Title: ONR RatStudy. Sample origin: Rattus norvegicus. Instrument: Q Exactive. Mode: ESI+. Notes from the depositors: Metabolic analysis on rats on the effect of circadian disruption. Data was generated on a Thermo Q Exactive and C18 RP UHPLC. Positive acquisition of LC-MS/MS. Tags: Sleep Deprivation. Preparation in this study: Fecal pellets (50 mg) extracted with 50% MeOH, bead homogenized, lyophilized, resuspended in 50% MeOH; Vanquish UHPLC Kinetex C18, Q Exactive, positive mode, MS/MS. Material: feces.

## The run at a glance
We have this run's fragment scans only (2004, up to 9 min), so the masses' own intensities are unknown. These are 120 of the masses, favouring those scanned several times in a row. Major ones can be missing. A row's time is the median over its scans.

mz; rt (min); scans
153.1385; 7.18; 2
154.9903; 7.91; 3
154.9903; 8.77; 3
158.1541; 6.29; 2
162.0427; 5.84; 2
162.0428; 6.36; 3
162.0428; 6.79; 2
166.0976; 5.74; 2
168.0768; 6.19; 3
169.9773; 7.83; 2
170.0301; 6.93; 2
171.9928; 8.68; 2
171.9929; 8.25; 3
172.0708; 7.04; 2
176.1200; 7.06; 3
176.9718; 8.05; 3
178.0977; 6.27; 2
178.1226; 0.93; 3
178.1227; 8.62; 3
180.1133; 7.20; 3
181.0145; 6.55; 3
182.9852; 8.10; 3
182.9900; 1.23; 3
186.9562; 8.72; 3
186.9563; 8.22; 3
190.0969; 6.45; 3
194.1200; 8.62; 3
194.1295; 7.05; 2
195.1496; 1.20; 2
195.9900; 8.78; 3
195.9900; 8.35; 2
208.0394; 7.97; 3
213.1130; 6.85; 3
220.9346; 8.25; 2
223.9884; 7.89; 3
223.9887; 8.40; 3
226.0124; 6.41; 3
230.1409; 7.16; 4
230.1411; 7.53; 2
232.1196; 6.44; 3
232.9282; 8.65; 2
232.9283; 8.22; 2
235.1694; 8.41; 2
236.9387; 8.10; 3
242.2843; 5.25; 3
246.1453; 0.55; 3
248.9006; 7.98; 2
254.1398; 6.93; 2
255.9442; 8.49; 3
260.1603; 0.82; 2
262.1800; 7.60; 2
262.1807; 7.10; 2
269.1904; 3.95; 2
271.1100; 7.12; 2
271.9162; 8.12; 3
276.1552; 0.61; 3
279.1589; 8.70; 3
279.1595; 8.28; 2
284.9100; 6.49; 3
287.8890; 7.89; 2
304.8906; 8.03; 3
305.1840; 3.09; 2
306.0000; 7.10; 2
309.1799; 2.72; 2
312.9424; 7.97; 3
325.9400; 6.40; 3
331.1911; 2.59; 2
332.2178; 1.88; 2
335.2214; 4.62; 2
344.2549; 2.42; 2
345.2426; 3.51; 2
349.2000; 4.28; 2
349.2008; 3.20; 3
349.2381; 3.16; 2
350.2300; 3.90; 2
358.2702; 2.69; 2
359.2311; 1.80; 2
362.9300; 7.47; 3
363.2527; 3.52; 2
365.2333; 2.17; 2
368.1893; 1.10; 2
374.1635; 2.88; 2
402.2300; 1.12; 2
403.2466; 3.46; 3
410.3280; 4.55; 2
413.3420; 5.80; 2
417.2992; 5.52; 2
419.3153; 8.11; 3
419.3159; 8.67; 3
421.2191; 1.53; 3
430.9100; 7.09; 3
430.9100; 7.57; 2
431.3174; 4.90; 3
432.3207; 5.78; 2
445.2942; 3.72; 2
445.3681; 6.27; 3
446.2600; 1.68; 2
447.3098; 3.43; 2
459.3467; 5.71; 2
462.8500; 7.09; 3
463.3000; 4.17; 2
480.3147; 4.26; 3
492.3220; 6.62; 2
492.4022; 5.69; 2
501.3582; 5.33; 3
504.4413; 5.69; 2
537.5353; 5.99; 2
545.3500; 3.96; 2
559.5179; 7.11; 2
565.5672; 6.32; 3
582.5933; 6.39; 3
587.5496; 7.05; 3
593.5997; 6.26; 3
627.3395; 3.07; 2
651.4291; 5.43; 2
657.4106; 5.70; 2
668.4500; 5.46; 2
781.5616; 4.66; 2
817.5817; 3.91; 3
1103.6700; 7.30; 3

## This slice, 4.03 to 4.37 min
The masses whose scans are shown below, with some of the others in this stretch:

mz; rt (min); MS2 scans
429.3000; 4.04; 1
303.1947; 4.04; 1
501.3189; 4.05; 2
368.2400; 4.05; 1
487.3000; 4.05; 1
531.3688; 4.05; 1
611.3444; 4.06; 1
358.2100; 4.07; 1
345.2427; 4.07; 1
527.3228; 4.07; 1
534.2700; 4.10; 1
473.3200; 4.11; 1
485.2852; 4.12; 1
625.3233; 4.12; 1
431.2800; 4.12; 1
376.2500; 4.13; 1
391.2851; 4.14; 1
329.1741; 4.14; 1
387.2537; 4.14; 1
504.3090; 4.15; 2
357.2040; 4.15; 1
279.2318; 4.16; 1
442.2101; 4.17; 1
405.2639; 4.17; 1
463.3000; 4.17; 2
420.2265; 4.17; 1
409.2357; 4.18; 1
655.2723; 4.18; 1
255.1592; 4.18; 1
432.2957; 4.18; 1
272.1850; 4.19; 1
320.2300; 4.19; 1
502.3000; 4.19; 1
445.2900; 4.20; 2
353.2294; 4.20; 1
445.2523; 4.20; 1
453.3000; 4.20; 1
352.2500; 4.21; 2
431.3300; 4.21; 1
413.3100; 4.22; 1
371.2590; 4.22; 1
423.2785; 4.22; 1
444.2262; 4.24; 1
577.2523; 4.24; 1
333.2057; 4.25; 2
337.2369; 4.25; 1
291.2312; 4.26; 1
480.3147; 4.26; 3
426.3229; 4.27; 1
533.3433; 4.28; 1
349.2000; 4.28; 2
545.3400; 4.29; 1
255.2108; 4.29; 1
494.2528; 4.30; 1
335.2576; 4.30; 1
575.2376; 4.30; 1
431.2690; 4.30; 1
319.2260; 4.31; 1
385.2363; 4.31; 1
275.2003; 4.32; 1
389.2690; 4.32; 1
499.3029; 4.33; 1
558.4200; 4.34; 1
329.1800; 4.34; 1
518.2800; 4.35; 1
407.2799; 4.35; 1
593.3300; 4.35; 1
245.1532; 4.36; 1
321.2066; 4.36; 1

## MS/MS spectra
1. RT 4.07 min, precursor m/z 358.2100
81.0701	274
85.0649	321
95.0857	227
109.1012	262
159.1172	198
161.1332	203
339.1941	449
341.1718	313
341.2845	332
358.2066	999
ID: By mass alone: 161.1332 C12H17+, 159.1172 C12H15+, 109.1012 C8H13+, 95.0857 C7H11+, 81.0701 C6H9+.

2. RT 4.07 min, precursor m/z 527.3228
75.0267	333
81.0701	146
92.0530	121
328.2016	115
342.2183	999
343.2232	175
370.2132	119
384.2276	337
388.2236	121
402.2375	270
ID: By mass alone: 81.0701 C6H9+.

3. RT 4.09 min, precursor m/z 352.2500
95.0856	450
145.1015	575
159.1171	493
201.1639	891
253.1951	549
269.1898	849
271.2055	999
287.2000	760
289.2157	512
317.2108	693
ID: Tentative composition C20H34NO4+. Confidence 0.72.
Peaks: 95.0856 = C7H11+; 145.1015 = C11H13+; 159.1171 = C12H15+; 201.1639 = C15H21+; 253.1951 = C19H25+; 269.1898 = C19H25O+; 271.2055 = C19H27O+; 287.2000 = C19H27O2+; 289.2157 = C19H29O2+; 317.2108 = C20H29O3+

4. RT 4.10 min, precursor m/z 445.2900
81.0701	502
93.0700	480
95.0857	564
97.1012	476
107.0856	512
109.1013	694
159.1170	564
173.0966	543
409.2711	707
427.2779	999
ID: Neutral losses: H2O to 427.2779, 2 H2O to 409.2711. Candidate ion formulas, none certain: C22H41N2O7+, score 0.65. If right, neutral C22H40N2O7, [M+H]+. Assuming C22H41N2O7+: fragments: 427.2779 C22H39N2O6+, 409.2711 C22H37N2O5+, 173.0966 C12H13O+, 159.1170 C12H15+, 109.1013 C8H13+, 107.0856 C8H11+, 97.1012 C7H13+, 95.0857 C7H11+, 93.0700 C7H9+, 81.0701 C6H9+.

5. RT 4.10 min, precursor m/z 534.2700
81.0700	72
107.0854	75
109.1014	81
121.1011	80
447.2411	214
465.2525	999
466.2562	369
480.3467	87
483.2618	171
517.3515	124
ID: By mass alone: 121.1011 C9H13+, 109.1014 C8H13+, 107.0854 C8H11+, 81.0700 C6H9+. Candidate ion formulas, none certain: C28H40NO9+, score 0.24.

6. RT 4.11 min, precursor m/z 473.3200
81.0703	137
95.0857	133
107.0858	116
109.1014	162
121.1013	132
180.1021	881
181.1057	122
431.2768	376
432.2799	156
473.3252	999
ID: Ion C27H46NaO5+, likely [M+Na]+ of C27H46O5; structure open. Confidence 0.72.
Possible structures for C27H46O5 [M+Na]+ (probability): CC(C)OC(=O)CCC(C)C1CCC2C3C(O)C(O)C4CC(O)CCC4(C)C3CCC12C (0.14); CCCOC(=O)CCC(C)C1CCC2C3C(O)CC4CC(O)CCC4(C)C3CC(O)C12C (0.03); other (0.83)
Peaks: 81.0703 = C6H9+; 95.0857 = C7H11+; 107.0858 = C8H11+; 109.1014 = C8H13+; 121.1013 = C9H13+; 431.2768 = C24H40NaO5+; 473.3252 = C27H46NaO5+ precursor

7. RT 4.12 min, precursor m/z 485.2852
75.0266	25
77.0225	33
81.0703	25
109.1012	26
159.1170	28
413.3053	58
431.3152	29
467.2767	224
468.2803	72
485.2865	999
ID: Ion C27H42NaO6+, likely [M+Na]+ of C27H42O6; structure open. This scan alone may not settle the call. Confidence 0.78.
Peaks: 77.0225 = C2H5O3+; 81.0703 = C6H9+; 109.1012 = C8H13+; 159.1170 = C12H15+; 467.2767 = C27H40NaO5+; 485.2865 = C27H42NaO6+ precursor

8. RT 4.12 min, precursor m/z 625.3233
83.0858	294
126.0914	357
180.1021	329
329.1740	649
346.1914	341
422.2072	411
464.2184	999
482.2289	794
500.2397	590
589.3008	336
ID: Ion C33H45N4O8+, likely [M+H]+ of C33H44N4O8; structure open. Confidence 0.98.
Peaks: 83.0858 = C6H11+; 126.0914 = C7H12NO+; 180.1021 = C10H14NO2+; 329.1740 = C20H25O4+; 346.1914 = C22H24N3O+; 422.2072 = C24H28N3O4+; 464.2184 = C26H30N3O5+; 482.2289 = C26H32N3O6+; 500.2397 = C26H34N3O7+; 589.3008 = C33H41N4O6+

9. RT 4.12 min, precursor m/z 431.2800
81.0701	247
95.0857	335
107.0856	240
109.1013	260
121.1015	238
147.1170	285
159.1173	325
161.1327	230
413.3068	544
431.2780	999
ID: Ion C24H40NaO5+, likely [M+Na]+ of C24H40O5; structure open. Confidence 0.85.
Possible structures for C24H40O5 [M+Na]+ (probability): cholic acid, CC(CCC(=O)O)C1CCC2C3C(O)CC4CC(O)CCC4(C)C3CC(O)C12C (0.23); CC(C(=O)OCCO)C1CCC2C3C(O)CC4CC(O)CCC4(C)C3CCC12C (0.05); 3alpha,11beta,12beta-Trihydroxy-5beta-cholan-24-oic Acid, CC(CCC(=O)O)C1CCC2C3CCC4CC(O)CCC4(C)C3C(O)C(O)C12C (0.04); 6a,12a-Dihydroxylithocholic acid, CC(CCC(=O)O)C1CCC2C3CC(O)C4CC(O)CCC4(C)C3CC(O)C12C (0.04); 1,3,12-Trihydroxycholan-24-oic acid, CC(CCC(=O)O)C1CCC2C3CCC4CC(O)CC(O)C4(C)C3CC(O)C12C (0.03); other (0.61)
Peaks: 81.0701 = C6H9+; 95.0857 = C7H11+; 107.0856 = C8H11+; 109.1013 = C8H13+; 121.1015 = C9H13+; 147.1170 = C11H15+; 159.1173 = C12H15+; 161.1327 = C12H17+; 431.2780 = C24H40NaO5+ precursor

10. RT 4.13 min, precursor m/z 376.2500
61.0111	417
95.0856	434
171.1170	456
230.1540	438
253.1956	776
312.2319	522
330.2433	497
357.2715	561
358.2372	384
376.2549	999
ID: Neutral losses: CH2O2 to 330.2433. By mass alone: 171.1170 C13H15+, 95.0856 C7H11+.

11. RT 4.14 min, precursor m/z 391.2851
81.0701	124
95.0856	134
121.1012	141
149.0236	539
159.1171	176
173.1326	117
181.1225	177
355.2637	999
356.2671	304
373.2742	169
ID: [M+H]+ of C24H38O4; probably 12-Ketolithocholic acid, CC(CCC(=O)O)C1CCC2C3CCC4CC(O)CCC4(C)C3CC(=O)C12C or a near isomer. Confidence 0.71.
Possible structures for C24H38O4 [M+H]+ (probability): 12-Ketolithocholic acid, CC(CCC(=O)O)C1CCC2C3CCC4CC(O)CCC4(C)C3CC(=O)C12C (0.14); 3beta-Hydroxy-11-oxo-5beta-cholan-24-oic Acid, CC(CCC(=O)O)C1CCC2C3CCC4CC(O)CCC4(C)C3C(=O)CC12C (0.12); 3alpha,7beta-Dihydroxy-5beta-chol-22-en-24-oic Acid, CC(C=CC(=O)O)C1CCC2C3C(O)CC4CC(O)CCC4(C)C3CCC12C (0.06); 7beta-Hydroxy-12-oxo-5beta-cholan-24-oic Acid, CC(CCC(=O)O)C1CCC2C3C(O)CC4CCCCC4(C)C3CC(=O)C12C (0.05); other (0.63)
Peaks: 81.0701 = C6H9+; 95.0856 = C7H11+; 121.1012 = C9H13+; 149.0236 = C8H5O3+; 159.1171 = C12H15+; 173.1326 = C13H17+; 181.1225 = C11H17O2+; 355.2637 = C24H35O2+; 373.2742 = C24H37O3+

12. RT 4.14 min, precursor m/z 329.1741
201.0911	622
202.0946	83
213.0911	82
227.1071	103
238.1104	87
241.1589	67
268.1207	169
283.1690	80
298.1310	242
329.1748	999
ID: Ion C20H25O4+, likely [M+H]+ of C20H24O4; structure open. Confidence 0.81.
Possible structures for C20H24O4 [M+H]+ (probability): CC1OC(=O)c2cc3c(cc21)CCC1C(C)(C(=O)O)CCCC31C (0.19); other (0.81)
Peaks: 201.0911 = C13H13O2+; 213.0911 = C14H13O2+; 227.1071 = C15H15O2+; 241.1589 = C17H21O+; 283.1690 = C19H23O2+; 329.1748 = C20H25O4+ precursor

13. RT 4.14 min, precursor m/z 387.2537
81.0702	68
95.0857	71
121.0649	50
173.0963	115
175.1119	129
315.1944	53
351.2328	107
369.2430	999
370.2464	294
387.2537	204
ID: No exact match. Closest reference: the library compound, CC(CCC(=O)O)C1CCC2C3CC(=O)C4CC(O)CCC4(C)C3CCC12C ([M+H-H2O]+ 373.2737), shifted by +13.9793 (+O -H2). 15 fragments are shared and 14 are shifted. That gives C24H35O4+. The link is tentative.
Peaks: 95.0857 = C7H11+; 121.0649 = C8H9O+; 173.0963 = C12H13O+; 175.1119 = C12H15O+; 351.2328 = C24H31O2+; 369.2430 = C24H33O3+; 387.2537 = C24H35O4+ precursor

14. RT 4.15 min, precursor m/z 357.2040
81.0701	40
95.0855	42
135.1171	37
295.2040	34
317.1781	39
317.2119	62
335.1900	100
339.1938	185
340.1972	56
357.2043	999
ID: Ion formula C22H29O4+; adduct and structure open. May be an in-source fragment. Confidence 0.92.
Peaks: 81.0701 = C6H9+; 95.0855 = C7H11+; 135.1171 = C10H15+; 295.2040 = C21H27O+; 339.1938 = C22H27O3+; 357.2043 = C22H29O4+ precursor

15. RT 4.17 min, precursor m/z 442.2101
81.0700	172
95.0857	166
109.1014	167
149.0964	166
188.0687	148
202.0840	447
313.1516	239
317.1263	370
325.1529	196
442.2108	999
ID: Tentative composition C25H29N3NaO3+. Confidence 0.74.
Peaks: 81.0700 = C6H9+; 95.0857 = C7H11+; 109.1014 = C8H13+; 149.0964 = C10H13O+; 188.0687 = C9H11NNaO2+; 202.0840 = C10H13NNaO2+; 313.1516 = C16H22N2NaO3+; 317.1263 = C18H18N2NaO2+; 442.2108 = C25H29N3NaO3+ precursor

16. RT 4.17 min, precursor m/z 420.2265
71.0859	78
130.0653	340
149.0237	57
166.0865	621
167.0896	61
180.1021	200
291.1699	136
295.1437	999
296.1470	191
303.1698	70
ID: Ion C25H30N3O3+, likely [M+H]+ of C25H29N3O3; structure open. Confidence 0.79.
Peaks: 71.0859 = C5H11+; 130.0653 = C9H8N+; 149.0237 = C8H5O3+; 166.0865 = C9H12NO2+; 180.1021 = C10H14NO2+; 291.1699 = C16H23N2O3+; 295.1437 = C18H19N2O2+; 303.1698 = C17H23N2O3+

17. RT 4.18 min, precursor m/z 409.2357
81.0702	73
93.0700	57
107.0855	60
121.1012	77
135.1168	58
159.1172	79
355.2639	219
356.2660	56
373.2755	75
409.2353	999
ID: Tentative composition C24H34NaO4+. Confidence 0.60.
Peaks: 81.0702 = C6H9+; 93.0700 = C7H9+; 107.0855 = C8H11+; 121.1012 = C9H13+; 135.1168 = C10H15+; 159.1172 = C12H15+; 409.2353 = C24H34NaO4+ precursor

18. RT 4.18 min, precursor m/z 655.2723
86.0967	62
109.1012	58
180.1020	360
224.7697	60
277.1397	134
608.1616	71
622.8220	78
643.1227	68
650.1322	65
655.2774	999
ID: By mass alone: 109.1012 C8H13+, 86.0967 C5H12N+. Commonly read as 86.0967 (leucine or isoleucine immonium), though other structures fit.

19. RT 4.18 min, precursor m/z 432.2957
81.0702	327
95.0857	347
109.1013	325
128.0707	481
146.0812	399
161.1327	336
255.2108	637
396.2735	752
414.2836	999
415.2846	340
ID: Formula C22H41NO7 ([M+H]+), rings plus double bonds: 3. No structure assigned.
Peaks: 81.0702 = C6H9+; 95.0857 = C7H11+; 109.1013 = C8H13+; 128.0707 = C6H10NO2+; 146.0812 = C6H12NO3+; 161.1327 = C12H17+; 255.2108 = C19H27+; 396.2735 = C22H38NO5+; 414.2836 = C22H40NO6+

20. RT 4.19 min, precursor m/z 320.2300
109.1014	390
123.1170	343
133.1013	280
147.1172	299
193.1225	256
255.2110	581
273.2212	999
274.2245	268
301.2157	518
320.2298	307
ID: Ion formula C20H31O3+; adduct and structure open. The selected precursor is its M+1 isotope peak. Confidence 0.91.

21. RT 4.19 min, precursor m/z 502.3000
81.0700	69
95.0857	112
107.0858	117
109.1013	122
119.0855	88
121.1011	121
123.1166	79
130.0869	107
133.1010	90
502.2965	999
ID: Ion C27H45NNaO4S+, likely [M+Na]+ of C27H45NO4S; structure open. This ion alone may not settle the call. Confidence 0.76.
Peaks: 81.0700 = C6H9+; 95.0857 = C7H11+; 107.0858 = C8H11+; 109.1013 = C8H13+; 119.0855 = C9H11+; 121.1011 = C9H13+; 123.1166 = C9H15+; 130.0869 = C6H12NO2+; 133.1010 = C10H13+; 502.2965 = C27H45NNaO4S+ precursor

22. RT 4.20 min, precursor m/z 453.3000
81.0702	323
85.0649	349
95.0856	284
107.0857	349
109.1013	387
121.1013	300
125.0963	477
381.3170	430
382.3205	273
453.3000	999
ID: Candidate ion formulas, none certain: C29H41O4+, score 0.61. If right, neutral C29H40O4, [M+H]+. Assuming C29H41O4+: fragments: 381.3170 C27H41O+, 125.0963 C8H13O+, 121.1013 C9H13+, 109.1013 C8H13+, 107.0857 C8H11+, 95.0856 C7H11+, 85.0649 C5H9O+, 81.0702 C6H9+. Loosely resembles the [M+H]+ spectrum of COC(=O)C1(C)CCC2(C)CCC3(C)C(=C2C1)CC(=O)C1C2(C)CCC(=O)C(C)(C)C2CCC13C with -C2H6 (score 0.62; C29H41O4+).

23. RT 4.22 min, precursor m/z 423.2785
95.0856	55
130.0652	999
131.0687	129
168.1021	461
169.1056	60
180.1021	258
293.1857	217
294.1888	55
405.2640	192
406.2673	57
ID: By mass alone: 130.0652 C9H8N+, 95.0856 C7H11+. Commonly read as 130.0652 (indole methylene), though other structures fit. Candidate ion formulas, none certain: C22H39N4O2S+, score 0.22.

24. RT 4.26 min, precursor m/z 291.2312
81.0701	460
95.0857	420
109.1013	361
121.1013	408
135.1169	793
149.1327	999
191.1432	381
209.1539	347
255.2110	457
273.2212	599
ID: Ion formula C19H31O2+; adduct and structure open. Confidence 1.00.
Peaks: 81.0701 = C6H9+; 95.0857 = C7H11+; 109.1013 = C8H13+; 121.1013 = C9H13+; 135.1169 = C10H15+; 149.1327 = C11H17+; 191.1432 = C13H19O+; 209.1539 = C13H21O2+; 255.2110 = C19H27+; 273.2212 = C19H29O+

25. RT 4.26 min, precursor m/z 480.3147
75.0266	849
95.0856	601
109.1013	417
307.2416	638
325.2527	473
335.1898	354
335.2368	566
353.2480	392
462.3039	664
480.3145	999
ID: Elutes with scan 21, and the two masses fit one molecule, C27H45NO4S, as [M+Na]+ there and [M+H]+ here. The ion is then C27H46NO4S+.
Possible structures for C27H45NO4S [M+H]+ (probability): CSCCNC(=O)C=CC(C)C1CCC2C3C(O)C(O)C4CC(O)CCC4(C)C3CCC12C (in silico) (0.11); CSCCNC(=O)CC=C(C)C1CCC2C3C(O)CC4CC(O)CCC4(C)C3CC(O)C12C (in silico) (0.04); other (0.85)
Peaks: 75.0266 = C3H7S+; 95.0856 = C7H11+; 109.1013 = C8H13+; 325.2527 = C23H33O+; 335.1898 = C19H29NO2S+•; 335.2368 = C24H31O+; 353.2480 = C24H33O2+; 462.3039 = C27H44NO3S+; 480.3145 = C27H46NO4S+ precursor

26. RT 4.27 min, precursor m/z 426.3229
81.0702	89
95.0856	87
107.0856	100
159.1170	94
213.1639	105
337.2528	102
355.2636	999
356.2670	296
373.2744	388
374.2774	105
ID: Putatively cholic acid (C24H40O5, [M+NH4]+): CC(CCC(=O)O)C1CCC2C3C(O)CC4CC(O)CCC4(C)C3CC(O)C12C.
Peaks: 81.0702 = C6H9+; 95.0856 = C7H11+; 107.0856 = C8H11+; 159.1170 = C12H15+; 213.1639 = C16H21+; 337.2528 = C24H33O+; 355.2636 = C24H35O2+; 373.2744 = C24H37O3+

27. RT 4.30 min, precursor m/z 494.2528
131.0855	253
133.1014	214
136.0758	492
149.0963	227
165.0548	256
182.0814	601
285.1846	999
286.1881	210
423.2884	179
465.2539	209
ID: Ion C29H36NO6+, likely [M+H]+ of C29H35NO6; structure open. Confidence 0.76.
Peaks: 131.0855 = C10H11+; 133.1014 = C10H13+; 136.0758 = C8H10NO+; 149.0963 = C10H13O+; 165.0548 = C9H9O3+; 182.0814 = C9H12NO3+; 285.1846 = C19H25O2+; 465.2539 = C28H35NO5+•

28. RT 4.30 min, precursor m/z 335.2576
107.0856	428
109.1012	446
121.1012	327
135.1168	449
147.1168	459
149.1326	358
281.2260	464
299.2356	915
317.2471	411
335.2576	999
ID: C21H34O3, [M+H]+: 11-Keto-pregnanediol or an isomer (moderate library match). CC(O)C1CCC2C3CCC4CC(O)CCC4(C)C3C(=O)CC12C.
Peaks: 107.0856 = C8H11+; 109.1012 = C8H13+; 121.1012 = C9H13+; 135.1168 = C10H15+; 147.1168 = C11H15+; 149.1326 = C11H17+; 281.2260 = C21H29+; 299.2356 = C21H31O+; 317.2471 = C21H33O2+; 335.2576 = C21H35O3+ precursor

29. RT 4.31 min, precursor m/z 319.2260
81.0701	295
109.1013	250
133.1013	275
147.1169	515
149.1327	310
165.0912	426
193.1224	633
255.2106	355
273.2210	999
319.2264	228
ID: Ion formula C20H31O3+; adduct and structure open. Confidence 1.00.
Peaks: 81.0701 = C6H9+; 109.1013 = C8H13+; 133.1013 = C10H13+; 147.1169 = C11H15+; 149.1327 = C11H17+; 165.0912 = C10H13O2+; 193.1224 = C12H17O2+; 255.2106 = C19H27+; 273.2210 = C19H29O+; 319.2264 = C20H31O3+ precursor

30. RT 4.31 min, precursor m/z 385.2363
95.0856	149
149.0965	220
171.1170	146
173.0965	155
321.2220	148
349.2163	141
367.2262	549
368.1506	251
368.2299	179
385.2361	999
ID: Ion formula C24H33O4+; adduct and structure open. Confidence 0.97.
Peaks: 95.0856 = C7H11+; 149.0965 = C10H13O+; 171.1170 = C13H15+; 173.0965 = C12H13O+; 321.2220 = C23H29O+; 349.2163 = C24H29O2+; 367.2262 = C24H31O3+; 385.2361 = C24H33O4+ precursor

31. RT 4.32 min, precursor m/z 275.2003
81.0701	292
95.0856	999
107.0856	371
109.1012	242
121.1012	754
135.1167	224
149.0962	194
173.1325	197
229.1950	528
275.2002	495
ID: Ion formula C18H27O2+; adduct and structure open. Confidence 1.00.
Peaks: 81.0701 = C6H9+; 95.0856 = C7H11+; 107.0856 = C8H11+; 109.1012 = C8H13+; 121.1012 = C9H13+; 135.1167 = C10H15+; 149.0962 = C10H13O+; 173.1325 = C13H17+; 229.1950 = C17H25+; 275.2002 = C18H27O2+ precursor

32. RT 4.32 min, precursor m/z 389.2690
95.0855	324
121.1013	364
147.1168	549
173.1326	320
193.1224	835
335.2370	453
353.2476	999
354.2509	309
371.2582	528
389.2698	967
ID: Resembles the [M+H-H2O]+ spectrum of ChenoDeoxyCholic acid (CC(CCC(=O)O)C1CCC2C3C(O)CC4CC(O)CCC4(C)C3CCC12C, m/z 375.2894); the precursor differs by +O -H2. 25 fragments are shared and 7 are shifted. That gives C24H37O4+. The scaffold is a hypothesis.
Peaks: 95.0855 = C7H11+; 121.1013 = C9H13+; 147.1168 = C11H15+; 173.1326 = C13H17+; 193.1224 = C12H17O2+; 335.2370 = C24H31O+; 353.2476 = C24H33O2+; 371.2582 = C24H35O3+; 389.2698 = C24H37O4+ precursor

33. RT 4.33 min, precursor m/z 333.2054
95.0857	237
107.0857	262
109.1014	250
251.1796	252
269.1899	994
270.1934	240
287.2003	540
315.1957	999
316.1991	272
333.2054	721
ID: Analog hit: 12,15-dihydroxy-7-methyl-8-oxabicyclo[11.3.0]hexadeca-2,10-dien-9-one | CC1CCCC=CC2CC(O)CC2C(O)C=CC(=O)O1 | [M+H-H2O]+ | delta +70.0419 | +C4H6O. 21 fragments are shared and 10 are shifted. That gives C20H29O4+. The scaffold is a hypothesis.
Peaks: 95.0857 = C7H11+; 107.0857 = C8H11+; 109.1014 = C8H13+; 269.1899 = C19H25O+; 287.2003 = C19H27O2+; 315.1957 = C20H27O3+; 333.2054 = C20H29O4+ precursor

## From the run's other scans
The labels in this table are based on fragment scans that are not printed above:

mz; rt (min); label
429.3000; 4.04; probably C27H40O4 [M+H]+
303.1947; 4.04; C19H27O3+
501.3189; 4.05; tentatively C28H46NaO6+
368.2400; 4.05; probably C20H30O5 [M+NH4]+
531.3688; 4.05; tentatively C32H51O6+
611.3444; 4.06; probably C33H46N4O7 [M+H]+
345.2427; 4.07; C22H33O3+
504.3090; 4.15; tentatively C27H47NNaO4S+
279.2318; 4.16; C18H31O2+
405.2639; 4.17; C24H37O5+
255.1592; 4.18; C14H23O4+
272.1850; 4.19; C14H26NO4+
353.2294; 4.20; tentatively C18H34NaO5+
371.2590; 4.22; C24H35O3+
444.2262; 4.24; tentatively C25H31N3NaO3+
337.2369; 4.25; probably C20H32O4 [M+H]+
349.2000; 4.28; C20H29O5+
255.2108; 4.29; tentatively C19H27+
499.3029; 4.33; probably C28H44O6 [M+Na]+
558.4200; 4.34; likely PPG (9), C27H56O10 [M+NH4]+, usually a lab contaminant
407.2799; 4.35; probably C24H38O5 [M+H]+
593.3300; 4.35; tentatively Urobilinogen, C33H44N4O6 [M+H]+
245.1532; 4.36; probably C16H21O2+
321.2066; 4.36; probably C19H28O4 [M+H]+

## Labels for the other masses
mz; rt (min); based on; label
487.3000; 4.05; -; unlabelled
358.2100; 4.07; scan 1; unlabelled
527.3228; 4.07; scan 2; unlabelled
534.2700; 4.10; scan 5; unlabelled
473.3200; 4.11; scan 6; probably C27H46O5 [M+Na]+
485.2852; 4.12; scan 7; probably C27H42O6 [M+Na]+
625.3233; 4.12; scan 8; probably C33H44N4O8 [M+H]+
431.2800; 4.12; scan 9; probably C24H40O5 [M+Na]+
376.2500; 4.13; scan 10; unlabelled
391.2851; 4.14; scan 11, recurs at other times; likely 12-Ketolithocholic acid or an isomer, C24H38O4 [M+H]+ (perhaps background, or a peak's tail)
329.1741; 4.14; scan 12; probably C20H24O4 [M+H]+
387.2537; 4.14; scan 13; C24H35O4+
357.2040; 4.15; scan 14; probably C22H29O4+
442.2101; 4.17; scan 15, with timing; probably [M+Na]+ of the molecule that gives 420.2265 (C25H29N3O3)
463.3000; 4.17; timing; probably [M+H]+ of the molecule that gives 485.2852 (C27H42O6)
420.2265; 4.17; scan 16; probably C25H29N3O3 [M+H]+
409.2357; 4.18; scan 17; tentatively C24H34NaO4+
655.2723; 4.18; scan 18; unlabelled
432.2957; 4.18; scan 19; probably C22H41NO7 [M+H]+
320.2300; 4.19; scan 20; perhaps an isotope peak of C20H31O3+
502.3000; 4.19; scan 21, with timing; probably [M+Na]+ of the molecule that gives 480.3147 (C27H45NO4S)
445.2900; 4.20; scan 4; unlabelled
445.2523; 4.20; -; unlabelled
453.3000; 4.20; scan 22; unlabelled
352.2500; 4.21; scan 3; tentatively C20H34NO4+
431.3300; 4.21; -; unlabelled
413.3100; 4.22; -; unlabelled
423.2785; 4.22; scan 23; unlabelled
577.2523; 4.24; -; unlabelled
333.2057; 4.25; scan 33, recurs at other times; C20H29O4+ (perhaps background, or a peak's tail)
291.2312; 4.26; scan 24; C19H31O2+
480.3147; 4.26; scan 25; probably C27H45NO4S [M+H]+
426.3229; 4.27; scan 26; putatively cholic acid, C24H40O5 [M+NH4]+
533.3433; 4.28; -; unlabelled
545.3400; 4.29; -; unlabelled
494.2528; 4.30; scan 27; probably C29H35NO6 [M+H]+
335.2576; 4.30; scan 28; tentatively 11-Keto-pregnanediol or an isomer, C21H34O3 [M+H]+
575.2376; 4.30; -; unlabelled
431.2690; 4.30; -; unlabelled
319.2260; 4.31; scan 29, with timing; probably [M+H-H2O]+ of the molecule that gives 337.2369 (C20H32O4)
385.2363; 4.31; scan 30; C24H33O4+
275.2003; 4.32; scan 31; C18H27O2+
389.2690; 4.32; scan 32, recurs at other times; C24H37O4+ (perhaps background, or a peak's tail)
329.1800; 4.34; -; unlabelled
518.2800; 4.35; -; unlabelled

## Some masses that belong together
- At 4.12 min, 2 masses probably come from one molecule, C27H42O6: 485.2852 [M+Na]+ and 463.3000 [M+H]+.
- At 4.17 min, 2 masses probably come from one molecule, C25H29N3O3: 420.2265 [M+H]+ and 442.2101 [M+Na]+.
- At 4.25 min, 2 masses probably come from one molecule, C20H32O4: 337.2369 [M+H]+ and 319.2260 [M+H-H2O]+.
- At 4.26 min, 2 masses probably come from one molecule, C27H45NO4S: 480.3147 [M+H]+ and 502.3000 [M+Na]+.